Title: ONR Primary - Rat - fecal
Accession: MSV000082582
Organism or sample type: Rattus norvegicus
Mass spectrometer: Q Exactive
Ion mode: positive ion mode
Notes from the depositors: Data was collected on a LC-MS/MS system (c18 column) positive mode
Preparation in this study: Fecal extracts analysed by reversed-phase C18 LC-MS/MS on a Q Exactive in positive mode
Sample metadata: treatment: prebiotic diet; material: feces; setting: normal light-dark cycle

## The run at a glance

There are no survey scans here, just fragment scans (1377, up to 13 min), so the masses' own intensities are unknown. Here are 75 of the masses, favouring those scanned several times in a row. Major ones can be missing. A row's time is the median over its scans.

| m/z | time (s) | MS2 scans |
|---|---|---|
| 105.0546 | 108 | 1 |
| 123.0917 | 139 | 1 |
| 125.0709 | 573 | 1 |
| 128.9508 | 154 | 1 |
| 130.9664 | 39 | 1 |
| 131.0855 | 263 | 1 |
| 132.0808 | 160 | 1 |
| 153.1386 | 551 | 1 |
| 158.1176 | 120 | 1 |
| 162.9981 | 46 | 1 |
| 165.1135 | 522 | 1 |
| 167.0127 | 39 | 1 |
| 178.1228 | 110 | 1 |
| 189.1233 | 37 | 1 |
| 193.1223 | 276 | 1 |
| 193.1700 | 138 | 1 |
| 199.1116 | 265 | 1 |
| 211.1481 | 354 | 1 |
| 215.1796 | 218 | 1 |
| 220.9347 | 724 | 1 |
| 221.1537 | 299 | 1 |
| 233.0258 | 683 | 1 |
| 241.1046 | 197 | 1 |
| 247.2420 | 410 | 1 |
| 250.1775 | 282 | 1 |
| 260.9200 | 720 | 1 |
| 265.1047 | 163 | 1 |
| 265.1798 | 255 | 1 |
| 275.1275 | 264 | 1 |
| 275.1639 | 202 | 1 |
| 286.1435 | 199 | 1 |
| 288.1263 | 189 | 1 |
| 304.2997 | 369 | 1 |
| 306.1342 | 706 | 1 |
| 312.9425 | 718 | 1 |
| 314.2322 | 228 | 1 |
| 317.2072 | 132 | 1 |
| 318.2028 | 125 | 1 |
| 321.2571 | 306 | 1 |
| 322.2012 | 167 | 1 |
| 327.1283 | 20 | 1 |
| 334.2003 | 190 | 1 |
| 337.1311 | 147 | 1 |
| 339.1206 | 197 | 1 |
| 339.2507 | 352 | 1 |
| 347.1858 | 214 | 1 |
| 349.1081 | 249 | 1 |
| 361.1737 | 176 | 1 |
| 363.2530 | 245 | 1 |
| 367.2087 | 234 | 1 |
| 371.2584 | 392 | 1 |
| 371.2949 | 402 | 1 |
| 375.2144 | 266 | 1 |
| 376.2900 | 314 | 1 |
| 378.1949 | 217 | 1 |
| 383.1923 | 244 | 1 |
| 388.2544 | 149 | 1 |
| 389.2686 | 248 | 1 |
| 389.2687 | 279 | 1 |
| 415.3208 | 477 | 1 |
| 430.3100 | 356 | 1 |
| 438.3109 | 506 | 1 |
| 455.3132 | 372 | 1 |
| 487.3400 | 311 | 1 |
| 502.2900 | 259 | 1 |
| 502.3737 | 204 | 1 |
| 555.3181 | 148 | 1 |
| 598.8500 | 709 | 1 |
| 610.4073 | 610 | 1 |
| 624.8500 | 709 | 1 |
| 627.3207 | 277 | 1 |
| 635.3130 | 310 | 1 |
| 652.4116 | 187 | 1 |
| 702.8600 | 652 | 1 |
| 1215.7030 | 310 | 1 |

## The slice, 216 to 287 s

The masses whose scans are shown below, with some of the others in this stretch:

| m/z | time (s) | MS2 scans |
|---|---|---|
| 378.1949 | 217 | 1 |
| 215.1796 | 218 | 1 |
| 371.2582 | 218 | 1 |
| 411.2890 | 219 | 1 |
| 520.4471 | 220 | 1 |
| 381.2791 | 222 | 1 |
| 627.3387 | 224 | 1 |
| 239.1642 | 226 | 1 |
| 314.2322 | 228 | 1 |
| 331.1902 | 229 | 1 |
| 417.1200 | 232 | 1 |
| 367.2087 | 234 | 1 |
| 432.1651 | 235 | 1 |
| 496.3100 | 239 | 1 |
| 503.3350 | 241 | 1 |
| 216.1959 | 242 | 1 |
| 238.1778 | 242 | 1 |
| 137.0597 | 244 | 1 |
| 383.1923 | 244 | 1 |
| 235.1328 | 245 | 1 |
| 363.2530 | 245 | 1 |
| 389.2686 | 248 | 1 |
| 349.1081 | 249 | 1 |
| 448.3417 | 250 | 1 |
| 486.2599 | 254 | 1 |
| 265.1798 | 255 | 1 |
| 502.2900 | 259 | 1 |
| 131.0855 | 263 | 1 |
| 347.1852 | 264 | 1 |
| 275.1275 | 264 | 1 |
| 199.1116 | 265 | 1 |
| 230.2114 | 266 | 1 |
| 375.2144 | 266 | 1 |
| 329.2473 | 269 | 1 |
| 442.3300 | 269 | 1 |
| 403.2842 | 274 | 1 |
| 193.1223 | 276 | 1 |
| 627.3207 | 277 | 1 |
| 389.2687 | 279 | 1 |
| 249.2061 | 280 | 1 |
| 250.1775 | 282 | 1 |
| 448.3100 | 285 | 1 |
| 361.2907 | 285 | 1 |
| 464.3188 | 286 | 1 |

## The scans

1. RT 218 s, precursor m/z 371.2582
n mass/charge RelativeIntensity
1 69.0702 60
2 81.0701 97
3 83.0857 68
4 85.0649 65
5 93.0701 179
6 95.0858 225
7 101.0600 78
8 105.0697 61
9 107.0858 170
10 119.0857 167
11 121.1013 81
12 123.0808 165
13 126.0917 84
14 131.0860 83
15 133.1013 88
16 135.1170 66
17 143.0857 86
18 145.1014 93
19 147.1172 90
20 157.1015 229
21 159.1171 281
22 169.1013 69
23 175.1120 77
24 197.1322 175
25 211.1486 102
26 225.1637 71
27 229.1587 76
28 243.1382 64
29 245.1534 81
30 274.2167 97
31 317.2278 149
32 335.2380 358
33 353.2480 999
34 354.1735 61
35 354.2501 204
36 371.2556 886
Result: Level 3: related to the [M+H-2H2O]+ ion of 3a,4b,7a-trihydroxy-5b-cholanoic acid, CC(CCC(=O)O)C1CCC2C3C(O)CC4C(O)C(O)CCC4(C)C3CCC12C, with -H2 (-2.0157 Da). Ion formula C24H35O3+. The link is tentative.
Annotated peaks: m/z 93.0701 C7H9+; m/z 95.0858 C7H11+; m/z 105.0697 C8H9+; m/z 107.0858 C8H11+; m/z 119.0857 C9H11+; m/z 121.1013 C9H13+; m/z 131.0860 C10H11+; m/z 133.1013 C10H13+; m/z 135.1170 C10H15+; m/z 143.0857 C11H11+; m/z 145.1014 C11H13+; m/z 147.1172 C11H15+; m/z 157.1015 C12H13+; m/z 159.1171 C12H15+; m/z 169.1013 C13H13+; m/z 175.1120 C12H15O+ (loss of C12H20O2); m/z 197.1322 C15H17+ (loss of C9H18O3); m/z 211.1486 C16H19+ (loss of C8H16O3); m/z 225.1637 C17H21+ (loss of C7H14O3); m/z 229.1587 C16H21O+ (loss of C8H14O2); m/z 245.1534 C16H21O2+ (loss of C8H14O); m/z 317.2278 C24H29+ (loss of 3 H2O); m/z 335.2380 C24H31O+ (loss of 2 H2O); m/z 353.2480 C24H33O2+ (loss of H2O); m/z 371.2556 C24H35O3+ precursor

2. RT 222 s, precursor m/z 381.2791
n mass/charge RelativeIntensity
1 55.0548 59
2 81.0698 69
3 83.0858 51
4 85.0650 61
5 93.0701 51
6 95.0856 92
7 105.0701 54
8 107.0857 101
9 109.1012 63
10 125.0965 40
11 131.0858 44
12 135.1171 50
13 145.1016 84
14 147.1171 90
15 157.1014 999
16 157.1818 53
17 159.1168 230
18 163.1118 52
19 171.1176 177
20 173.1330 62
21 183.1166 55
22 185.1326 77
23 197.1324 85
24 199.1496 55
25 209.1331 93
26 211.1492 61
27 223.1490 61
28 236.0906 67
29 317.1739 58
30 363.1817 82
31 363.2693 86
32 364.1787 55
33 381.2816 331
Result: Ion formula probably C26H37O2+.
Annotated peaks: m/z 55.0548 C4H7+; m/z 81.0698 C6H9+; m/z 83.0858 C6H11+; m/z 85.0650 C5H9O+; m/z 93.0701 C7H9+; m/z 95.0856 C7H11+; m/z 105.0701 C8H9+; m/z 107.0857 C8H11+; m/z 109.1012 C8H13+; m/z 125.0965 C8H13O+; m/z 131.0858 C10H11+; m/z 135.1171 C10H15+; m/z 145.1016 C11H13+; m/z 147.1171 C11H15+; m/z 157.1014 C12H13+; m/z 159.1168 C12H15+; m/z 163.1118 C11H15O+; m/z 171.1176 C13H15+; m/z 173.1330 C13H17+; m/z 183.1166 C14H15+ (loss of C12H22O2); m/z 185.1326 C14H17+ (loss of C12H20O2); m/z 197.1324 C15H17+ (loss of C11H20O2); m/z 209.1331 C16H17+ (loss of C10H20O2); m/z 211.1492 C16H19+ (loss of C10H18O2); m/z 223.1490 C17H19+ (loss of C9H18O2); m/z 363.2693 C26H35O+ (loss of H2O); m/z 381.2816 C26H37O2+ precursor

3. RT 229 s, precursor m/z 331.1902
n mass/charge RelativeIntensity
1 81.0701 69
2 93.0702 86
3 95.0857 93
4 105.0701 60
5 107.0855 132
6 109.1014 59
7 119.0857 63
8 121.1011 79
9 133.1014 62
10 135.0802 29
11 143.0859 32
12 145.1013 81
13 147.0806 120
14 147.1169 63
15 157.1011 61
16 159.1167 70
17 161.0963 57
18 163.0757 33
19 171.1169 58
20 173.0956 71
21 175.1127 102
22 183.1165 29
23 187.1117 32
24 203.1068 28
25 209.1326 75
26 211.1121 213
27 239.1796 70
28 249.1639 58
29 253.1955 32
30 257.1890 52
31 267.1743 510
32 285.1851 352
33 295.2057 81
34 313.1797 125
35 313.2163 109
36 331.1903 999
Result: Level 3: related to the [M+H]+ ion of 7beta,18-Dihydroxykaurenolide, C=C1CC23CC1CCC2C1(C)CCCC2(CO)C(=O)OC(C21)C3O, with -H2 (-2.0157 Da). So [M+H]+ of C20H26O4. The formula is firmer than the structure.
Annotated peaks: m/z 81.0701 C6H9+; m/z 93.0702 C7H9+; m/z 95.0857 C7H11+; m/z 105.0701 C8H9+; m/z 107.0855 C8H11+; m/z 119.0857 C9H11+; m/z 121.1011 C9H13+; m/z 143.0859 C11H11+ (loss of C9H16O4); m/z 145.1013 C11H13+ (loss of C9H14O4); m/z 147.0806 C10H11O+ (loss of C10H16O3); m/z 147.1169 C11H15+ (loss of C9H12O4); m/z 157.1011 C12H13+ (loss of C8H14O4); m/z 159.1167 C12H15+ (loss of C8H12O4); m/z 161.0963 C11H13O+ (loss of C9H14O3); m/z 171.1169 C13H15+ (loss of C7H12O4); m/z 173.0956 C12H13O+ (loss of C8H14O3); m/z 175.1127 C12H15O+ (loss of C8H12O3); m/z 183.1165 C14H15+ (loss of C6H12O4); m/z 209.1326 C16H17+ (loss of C4H10O4); m/z 211.1121 C15H15O+ (loss of C5H12O3); m/z 239.1796 C18H23+ (loss of C2H4O4); m/z 249.1639 C19H21+; m/z 267.1743 C19H23O+ (loss of CH2O2 + H2O); m/z 285.1851 C19H25O2+ (loss of CH2O2); m/z 313.1797 C20H25O3+ (loss of H2O); m/z 331.1903 C20H27O4+ precursor

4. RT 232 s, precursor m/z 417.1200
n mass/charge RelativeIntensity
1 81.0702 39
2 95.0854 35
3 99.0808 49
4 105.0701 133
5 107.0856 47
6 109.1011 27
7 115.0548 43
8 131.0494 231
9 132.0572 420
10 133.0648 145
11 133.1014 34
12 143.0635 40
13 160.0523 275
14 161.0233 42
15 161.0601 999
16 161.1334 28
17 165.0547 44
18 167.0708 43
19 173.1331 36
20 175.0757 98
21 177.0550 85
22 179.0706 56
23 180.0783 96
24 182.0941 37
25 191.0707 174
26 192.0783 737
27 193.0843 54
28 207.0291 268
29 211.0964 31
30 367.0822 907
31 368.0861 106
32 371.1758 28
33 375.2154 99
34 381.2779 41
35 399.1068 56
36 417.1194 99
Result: Tentatively Cleomiscosin C, COc1cc(C2Oc3c(OC)cc4ccc(=O)oc4c3OC2CO)cc(OC)c1O or a related isomer (C21H20O9, [M+H]+). Class: Coumarinolignans.
Annotated peaks: m/z 99.0808 C6H11O+; m/z 105.0701 C8H9+; m/z 107.0856 C8H11+; m/z 115.0548 C9H7+; m/z 131.0494 C9H7O+; m/z 132.0572 C9H8O+•; m/z 133.0648 C9H9O+; m/z 160.0523 C10H8O2+•; m/z 161.0233 C9H5O3+; m/z 161.0601 C10H9O2+; m/z 165.0547 C9H9O3+; m/z 167.0708 C9H11O3+; m/z 175.0757 C11H11O2+; m/z 177.0550 C10H9O3+; m/z 179.0706 C10H11O3+; m/z 191.0707 C11H11O3+; m/z 192.0783 C11H12O3+•; m/z 207.0291 C10H7O5+; m/z 367.0822 C20H15O7+; m/z 399.1068 C21H19O8+ (loss of H2O); m/z 417.1194 C21H21O9+ precursor
Ranked candidates for C21H20O9 [M+H]+: 23% Cleomiscosin C, COc1cc(C2Oc3c(OC)cc4ccc(=O)oc4c3OC2CO)cc(OC)c1O; 10% Clemiscosin D, COc1cc(C2Oc3c(c(OC)cc4ccc(=O)oc34)OC2CO)cc(OC)c1O; 4% Aleuritin, COc1cc(C2Oc3c(OC)cc4oc(=O)ccc4c3OC2CO)cc(OC)c1O; 63% not listed

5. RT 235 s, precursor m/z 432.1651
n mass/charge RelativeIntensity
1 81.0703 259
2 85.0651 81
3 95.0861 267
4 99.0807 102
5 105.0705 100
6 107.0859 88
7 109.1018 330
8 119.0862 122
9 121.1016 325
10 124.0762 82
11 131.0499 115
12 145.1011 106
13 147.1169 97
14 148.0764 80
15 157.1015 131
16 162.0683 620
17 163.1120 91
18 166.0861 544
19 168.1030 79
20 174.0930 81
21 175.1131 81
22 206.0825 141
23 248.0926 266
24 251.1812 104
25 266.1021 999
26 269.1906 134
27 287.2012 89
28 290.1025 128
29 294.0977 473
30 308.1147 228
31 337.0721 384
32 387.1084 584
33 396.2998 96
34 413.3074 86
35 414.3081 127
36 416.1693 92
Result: Ion formula probably C22H26NO8+.
Annotated peaks: m/z 81.0703 C6H9+; m/z 85.0651 C5H9O+; m/z 95.0861 C7H11+; m/z 99.0807 C6H11O+; m/z 105.0705 C8H9+; m/z 107.0859 C8H11+; m/z 109.1018 C8H13+; m/z 119.0862 C9H11+; m/z 121.1016 C9H13+; m/z 124.0762 C7H10NO+; m/z 131.0499 C9H7O+; m/z 145.1011 C11H13+; m/z 147.1169 C11H15+; m/z 148.0764 C9H10NO+; m/z 157.1015 C12H13+; m/z 162.0683 C10H10O2+•; m/z 163.1120 C11H15O+; m/z 166.0861 C9H12NO2+; m/z 168.1030 C9H14NO2+; m/z 248.0926 C13H14NO4+ (loss of C9H12O4); m/z 266.1021 C13H16NO5+ (loss of C9H10O3); m/z 269.1906 C19H25O+ (loss of C3HNO7); m/z 290.1025 C15H16NO5+ (loss of C7H10O3); m/z 294.0977 C14H16NO6+ (loss of C8H10O2); m/z 337.0721 C19H13O6+; m/z 387.1084 C20H19O8+ (loss of C2H7N)

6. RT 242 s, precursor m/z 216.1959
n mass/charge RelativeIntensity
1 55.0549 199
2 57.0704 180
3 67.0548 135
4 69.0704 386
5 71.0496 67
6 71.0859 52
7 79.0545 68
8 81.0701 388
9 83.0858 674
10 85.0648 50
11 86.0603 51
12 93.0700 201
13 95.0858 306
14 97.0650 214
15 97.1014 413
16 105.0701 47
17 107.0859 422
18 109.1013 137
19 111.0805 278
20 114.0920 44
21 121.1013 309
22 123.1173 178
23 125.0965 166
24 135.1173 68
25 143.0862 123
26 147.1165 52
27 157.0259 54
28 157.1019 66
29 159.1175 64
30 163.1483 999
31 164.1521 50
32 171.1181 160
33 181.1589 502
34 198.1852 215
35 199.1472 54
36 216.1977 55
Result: Ion formula C12H26NO2+; adduct and structure open.
Annotated peaks: m/z 55.0549 C4H7+ (loss of C8H19NO2); m/z 57.0704 C4H9+ (loss of C8H17NO2); m/z 67.0548 C5H7+; m/z 69.0704 C5H9+ (loss of C7H17NO2); m/z 71.0496 C4H7O+ (loss of C8H19NO); m/z 71.0859 C5H11+ (loss of C7H15NO2); m/z 79.0545 C6H7+; m/z 81.0701 C6H9+; m/z 83.0858 C6H11+ (loss of C6H15NO2); m/z 85.0648 C5H9O+ (loss of C7H17NO); m/z 86.0603 C4H8NO+ (loss of C8H18O); m/z 93.0700 C7H9+; m/z 95.0858 C7H11+; m/z 97.0650 C6H9O+; m/z 97.1014 C7H13+ (loss of C5H13NO2); m/z 105.0701 C8H9+; m/z 107.0859 C8H11+; m/z 109.1013 C8H13+; m/z 111.0805 C7H11O+; m/z 114.0920 C6H12NO+ (loss of C6H14O); m/z 121.1013 C9H13+; m/z 123.1173 C9H15+; m/z 135.1173 C10H15+; m/z 163.1483 C12H19+ (loss of 2 H2O + NH3); m/z 181.1589 C12H21O+ (loss of H2O + NH3); m/z 198.1852 C12H24NO+ (loss of H2O); m/z 216.1977 C12H26NO2+ precursor

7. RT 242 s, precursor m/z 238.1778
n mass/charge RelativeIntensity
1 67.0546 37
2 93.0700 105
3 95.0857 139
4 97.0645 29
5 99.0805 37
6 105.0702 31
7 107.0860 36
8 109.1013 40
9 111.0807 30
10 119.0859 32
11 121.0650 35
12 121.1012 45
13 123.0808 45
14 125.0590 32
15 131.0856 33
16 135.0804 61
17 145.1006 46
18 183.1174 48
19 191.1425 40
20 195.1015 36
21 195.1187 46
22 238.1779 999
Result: Ion formula C12H25NNaO2+; adduct and structure open. This ion alone may not settle the call.
Annotated peaks: m/z 67.0546 C5H7+; m/z 93.0700 C7H9+; m/z 95.0857 C7H11+; m/z 97.0645 C6H9O+; m/z 99.0805 C6H11O+ (loss of C6H14NNaO); m/z 105.0702 C8H9+; m/z 107.0860 C8H11+; m/z 109.1013 C8H13+; m/z 111.0807 C7H11O+; m/z 119.0859 C9H11+; m/z 121.1012 C9H13+; m/z 123.0808 C8H11O+; m/z 238.1779 C12H25NNaO2+ precursor

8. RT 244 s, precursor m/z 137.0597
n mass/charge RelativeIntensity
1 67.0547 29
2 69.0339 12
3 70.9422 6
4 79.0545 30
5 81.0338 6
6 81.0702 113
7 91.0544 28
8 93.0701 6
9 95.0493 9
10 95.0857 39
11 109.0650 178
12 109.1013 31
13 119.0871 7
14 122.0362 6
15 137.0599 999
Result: Level 3: related to the [M+H]+ ion of Hydroquinone, Oc1ccc(O)cc1, with +C2H2 (+26.0157 Da). Ion C8H9O2+, neutral C8H8O2. Likely change: C2H2 more (two carbons and a double bond). Treat the relationship as a lead only.
Annotated peaks: m/z 67.0547 C5H7+ (loss of C3H2O2); m/z 69.0339 C4H5O+ (loss of C4H4O); m/z 79.0545 C6H7+ (loss of C2H2O2); m/z 81.0338 C5H5O+ (loss of C3H4O); m/z 81.0702 C6H9+ (loss of C2O2); m/z 91.0544 C7H7+ (loss of CH2O2); m/z 93.0701 C7H9+ (loss of CO2); m/z 95.0493 C6H7O+ (loss of C2H2O); m/z 109.0650 C7H9O+ (loss of CO); m/z 137.0599 C8H9O2+ precursor

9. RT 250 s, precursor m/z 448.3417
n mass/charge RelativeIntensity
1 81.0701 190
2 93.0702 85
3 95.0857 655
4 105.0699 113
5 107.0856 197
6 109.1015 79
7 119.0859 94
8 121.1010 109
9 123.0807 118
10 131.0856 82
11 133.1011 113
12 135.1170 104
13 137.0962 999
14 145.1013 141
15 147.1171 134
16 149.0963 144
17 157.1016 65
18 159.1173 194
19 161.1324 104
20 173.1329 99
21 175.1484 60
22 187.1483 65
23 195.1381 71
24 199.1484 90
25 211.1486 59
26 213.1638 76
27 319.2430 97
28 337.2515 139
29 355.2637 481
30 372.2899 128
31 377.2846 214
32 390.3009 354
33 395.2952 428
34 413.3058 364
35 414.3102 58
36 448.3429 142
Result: Ion formula C27H46NO4+; adduct and structure open. Class: Steroids and steroid derivatives.
Annotated peaks: m/z 81.0701 C6H9+; m/z 93.0702 C7H9+; m/z 95.0857 C7H11+; m/z 105.0699 C8H9+; m/z 107.0856 C8H11+; m/z 109.1015 C8H13+; m/z 119.0859 C9H11+; m/z 121.1010 C9H13+; m/z 123.0807 C8H11O+; m/z 131.0856 C10H11+; m/z 133.1011 C10H13+; m/z 135.1170 C10H15+; m/z 137.0962 C9H13O+; m/z 145.1013 C11H13+; m/z 147.1171 C11H15+; m/z 149.0963 C10H13O+; m/z 157.1016 C12H13+; m/z 159.1173 C12H15+; m/z 161.1324 C12H17+; m/z 173.1329 C13H17+; m/z 175.1484 C13H19+; m/z 187.1483 C14H19+; m/z 195.1381 C12H19O2+; m/z 199.1484 C15H19+; m/z 211.1486 C16H19+; m/z 213.1638 C16H21+; m/z 319.2430 C24H31+; m/z 355.2637 C24H35O2+; m/z 372.2899 C24H38NO2+ (loss of C3H8O2); m/z 377.2846 C27H37O+; m/z 390.3009 C24H40NO3+ (loss of C3H6O); m/z 395.2952 C27H39O2+ (loss of 2 H2O + NH3); m/z 413.3058 C27H41O3+ (loss of H2O + NH3); m/z 448.3429 C27H46NO4+ precursor

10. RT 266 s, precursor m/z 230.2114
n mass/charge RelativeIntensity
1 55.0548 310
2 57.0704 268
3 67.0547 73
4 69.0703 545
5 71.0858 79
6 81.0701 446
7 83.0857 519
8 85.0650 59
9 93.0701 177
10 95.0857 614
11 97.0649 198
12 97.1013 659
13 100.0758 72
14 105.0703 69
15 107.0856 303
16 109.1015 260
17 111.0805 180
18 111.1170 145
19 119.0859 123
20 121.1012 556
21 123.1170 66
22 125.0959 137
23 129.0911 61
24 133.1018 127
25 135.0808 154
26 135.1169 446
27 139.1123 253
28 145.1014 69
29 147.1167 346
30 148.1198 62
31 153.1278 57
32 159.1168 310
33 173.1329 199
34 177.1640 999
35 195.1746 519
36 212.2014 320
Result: Ion C13H28NO2+, likely [M+H]+ of C13H27NO2; structure open.
Annotated peaks: m/z 55.0548 C4H7+ (loss of C9H21NO2); m/z 57.0704 C4H9+ (loss of C9H19NO2); m/z 67.0547 C5H7+; m/z 69.0703 C5H9+ (loss of C8H19NO2); m/z 71.0858 C5H11+ (loss of C8H17NO2); m/z 81.0701 C6H9+; m/z 83.0857 C6H11+ (loss of C7H17NO2); m/z 85.0650 C5H9O+ (loss of C8H19NO); m/z 93.0701 C7H9+; m/z 95.0857 C7H11+; m/z 97.0649 C6H9O+; m/z 97.1013 C7H13+ (loss of C6H15NO2); m/z 100.0758 C5H10NO+ (loss of C8H18O); m/z 105.0703 C8H9+; m/z 107.0856 C8H11+; m/z 109.1015 C8H13+; m/z 111.0805 C7H11O+; m/z 111.1170 C8H15+ (loss of C5H13NO2); m/z 119.0859 C9H11+; m/z 121.1012 C9H13+; m/z 123.1170 C9H15+; m/z 125.0959 C8H13O+; m/z 129.0911 C7H13O2+ (loss of C6H15N); m/z 135.1169 C10H15+; m/z 153.1278 C10H17O+; m/z 177.1640 C13H21+ (loss of 2 H2O + NH3); m/z 195.1746 C13H23O+ (loss of H2O + NH3); m/z 212.2014 C13H26NO+ (loss of H2O)
Ranked candidates for C13H27NO2 [M+H]+: 7% NC(=O)CCCCCCCCCCCCO (in silico); 5% 13-amino-tridecanoic acid, NCCCCCCCCCCCCC(=O)O; 5% 12-aminotridecanoic acid, CC(N)CCCCCCCCCCC(=O)O; 83% not listed

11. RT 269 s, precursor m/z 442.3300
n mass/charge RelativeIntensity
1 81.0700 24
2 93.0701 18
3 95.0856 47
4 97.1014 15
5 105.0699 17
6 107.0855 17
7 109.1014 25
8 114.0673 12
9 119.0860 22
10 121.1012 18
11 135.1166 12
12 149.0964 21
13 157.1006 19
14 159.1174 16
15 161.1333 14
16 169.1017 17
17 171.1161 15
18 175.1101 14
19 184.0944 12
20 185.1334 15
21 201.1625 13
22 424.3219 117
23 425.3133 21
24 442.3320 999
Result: Ion formula probably C28H44NO3+. This scan alone may not settle the call.
Annotated peaks: m/z 81.0700 C6H9+; m/z 93.0701 C7H9+; m/z 95.0856 C7H11+; m/z 97.1014 C7H13+; m/z 105.0699 C8H9+; m/z 107.0855 C8H11+; m/z 109.1014 C8H13+; m/z 119.0860 C9H11+; m/z 121.1012 C9H13+; m/z 135.1166 C10H15+; m/z 149.0964 C10H13O+; m/z 157.1006 C12H13+; m/z 159.1174 C12H15+; m/z 161.1333 C12H17+; m/z 169.1017 C13H13+; m/z 171.1161 C13H15+; m/z 185.1334 C14H17+; m/z 424.3219 C28H42NO2+ (loss of H2O); m/z 442.3320 C28H44NO3+ precursor

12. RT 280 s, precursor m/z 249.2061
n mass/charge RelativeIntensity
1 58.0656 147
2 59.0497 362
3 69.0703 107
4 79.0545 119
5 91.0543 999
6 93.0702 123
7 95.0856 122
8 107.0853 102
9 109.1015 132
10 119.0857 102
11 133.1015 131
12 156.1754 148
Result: Ion formula probably C13H29O4+.
Annotated peaks: m/z 59.0497 C3H7O+ (loss of C10H22O3); m/z 69.0703 C5H9+; m/z 79.0545 C6H7+; m/z 91.0543 C7H7+; m/z 93.0702 C7H9+; m/z 95.0856 C7H11+; m/z 107.0853 C8H11+; m/z 109.1015 C8H13+; m/z 119.0857 C9H11+; m/z 133.1015 C10H13+
Ranked candidates for C13H28O4 [M+H]+: 13% 4,4-bis(3-hydroxypropyl)heptane-1,5-diol, CCC(O)C(CCCO)(CCCO)CCCO; 4% 4,4-bis(3-hydroxypropyl)heptane-1,7-diol, OCCCC(CCCO)(CCCO)CCCO; 83% not listed

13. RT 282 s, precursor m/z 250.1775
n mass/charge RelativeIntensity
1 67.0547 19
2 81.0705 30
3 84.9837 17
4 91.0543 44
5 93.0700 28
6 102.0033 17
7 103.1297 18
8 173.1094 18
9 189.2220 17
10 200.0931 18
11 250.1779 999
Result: Ion formula C13H25NNaO2+; adduct and structure open. This ion alone may not settle the call.
Annotated peaks: m/z 67.0547 C5H7+ (loss of C8H18NNaO2); m/z 81.0705 C6H9+ (loss of C7H16NNaO2); m/z 91.0543 C7H7+; m/z 93.0700 C7H9+; m/z 250.1779 C13H25NNaO2+ precursor

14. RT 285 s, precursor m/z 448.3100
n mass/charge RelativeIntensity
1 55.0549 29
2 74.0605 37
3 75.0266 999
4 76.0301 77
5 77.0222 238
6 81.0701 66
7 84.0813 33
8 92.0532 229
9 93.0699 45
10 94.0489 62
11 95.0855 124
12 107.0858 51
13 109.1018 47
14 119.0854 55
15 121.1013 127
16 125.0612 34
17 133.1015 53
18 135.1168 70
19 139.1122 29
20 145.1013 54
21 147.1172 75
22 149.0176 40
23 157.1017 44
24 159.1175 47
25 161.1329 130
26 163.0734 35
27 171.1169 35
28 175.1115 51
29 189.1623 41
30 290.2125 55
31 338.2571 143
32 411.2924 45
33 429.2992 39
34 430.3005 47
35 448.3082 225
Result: Low-mass fragments fit 161.1329 C12H17+, 147.1172 C11H15+, 145.1013 C11H13+, 135.1168 C10H15+, 133.1015 C10H13+, 121.1013 C9H13+, 119.0854 C9H11+, 107.0858 C8H11+, 95.0855 C7H11+, 81.0701 C6H9+. Tentative formulas, best first: C23H46NO5S+, score 0.35.

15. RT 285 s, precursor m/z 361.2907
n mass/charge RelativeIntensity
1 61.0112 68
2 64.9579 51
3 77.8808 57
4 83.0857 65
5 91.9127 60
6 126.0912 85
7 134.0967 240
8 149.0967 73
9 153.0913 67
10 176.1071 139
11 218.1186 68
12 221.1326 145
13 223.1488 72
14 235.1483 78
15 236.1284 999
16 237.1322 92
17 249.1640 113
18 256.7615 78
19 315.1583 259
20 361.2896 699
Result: Low-mass fragments fit 149.0967 C10H13O+, 134.0967 C9H12N+, 83.0857 C6H11+.

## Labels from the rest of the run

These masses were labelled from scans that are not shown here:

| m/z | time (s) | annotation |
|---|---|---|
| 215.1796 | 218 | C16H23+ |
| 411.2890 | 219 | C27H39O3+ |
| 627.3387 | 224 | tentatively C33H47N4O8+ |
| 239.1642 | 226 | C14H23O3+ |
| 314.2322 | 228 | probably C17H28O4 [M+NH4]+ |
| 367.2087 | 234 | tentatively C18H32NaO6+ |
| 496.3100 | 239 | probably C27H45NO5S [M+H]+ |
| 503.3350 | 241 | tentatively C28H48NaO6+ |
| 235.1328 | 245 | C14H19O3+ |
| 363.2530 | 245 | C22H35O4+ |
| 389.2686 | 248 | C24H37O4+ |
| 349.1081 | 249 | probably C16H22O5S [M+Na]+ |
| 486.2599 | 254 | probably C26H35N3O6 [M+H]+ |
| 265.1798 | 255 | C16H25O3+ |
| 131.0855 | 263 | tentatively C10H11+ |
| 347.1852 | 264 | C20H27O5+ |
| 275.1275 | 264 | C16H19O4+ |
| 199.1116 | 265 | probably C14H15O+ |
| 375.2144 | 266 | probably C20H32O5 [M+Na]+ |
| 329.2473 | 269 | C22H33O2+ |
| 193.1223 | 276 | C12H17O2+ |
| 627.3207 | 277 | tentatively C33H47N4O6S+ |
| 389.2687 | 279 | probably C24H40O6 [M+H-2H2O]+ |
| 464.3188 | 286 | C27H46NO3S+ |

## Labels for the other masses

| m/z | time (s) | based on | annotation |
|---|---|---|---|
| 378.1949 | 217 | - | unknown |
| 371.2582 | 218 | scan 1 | C24H35O3+ |
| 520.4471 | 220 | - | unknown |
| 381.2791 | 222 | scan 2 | tentatively C26H37O2+ |
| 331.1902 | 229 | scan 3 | probably C20H26O4 [M+H]+ |
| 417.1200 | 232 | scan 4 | tentatively Cleomiscosin C or an isomer, C21H20O9 [M+H]+ |
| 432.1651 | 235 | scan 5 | tentatively C22H26NO8+ |
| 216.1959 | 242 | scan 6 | C12H26NO2+ |
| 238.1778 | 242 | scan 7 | probably C12H25NNaO2+ |
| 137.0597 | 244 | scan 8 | probably C8H8O2 [M+H]+ |
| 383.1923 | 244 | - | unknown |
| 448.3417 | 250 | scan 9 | C27H46NO4+ |
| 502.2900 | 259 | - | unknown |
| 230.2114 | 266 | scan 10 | probably C13H27NO2 [M+H]+ |
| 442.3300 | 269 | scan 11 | tentatively C28H44NO3+ |
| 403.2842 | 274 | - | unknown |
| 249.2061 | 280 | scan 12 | tentatively C13H29O4+ |
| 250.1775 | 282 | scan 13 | probably C13H25NNaO2+ |
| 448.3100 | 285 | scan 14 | unknown |
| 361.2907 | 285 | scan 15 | unknown |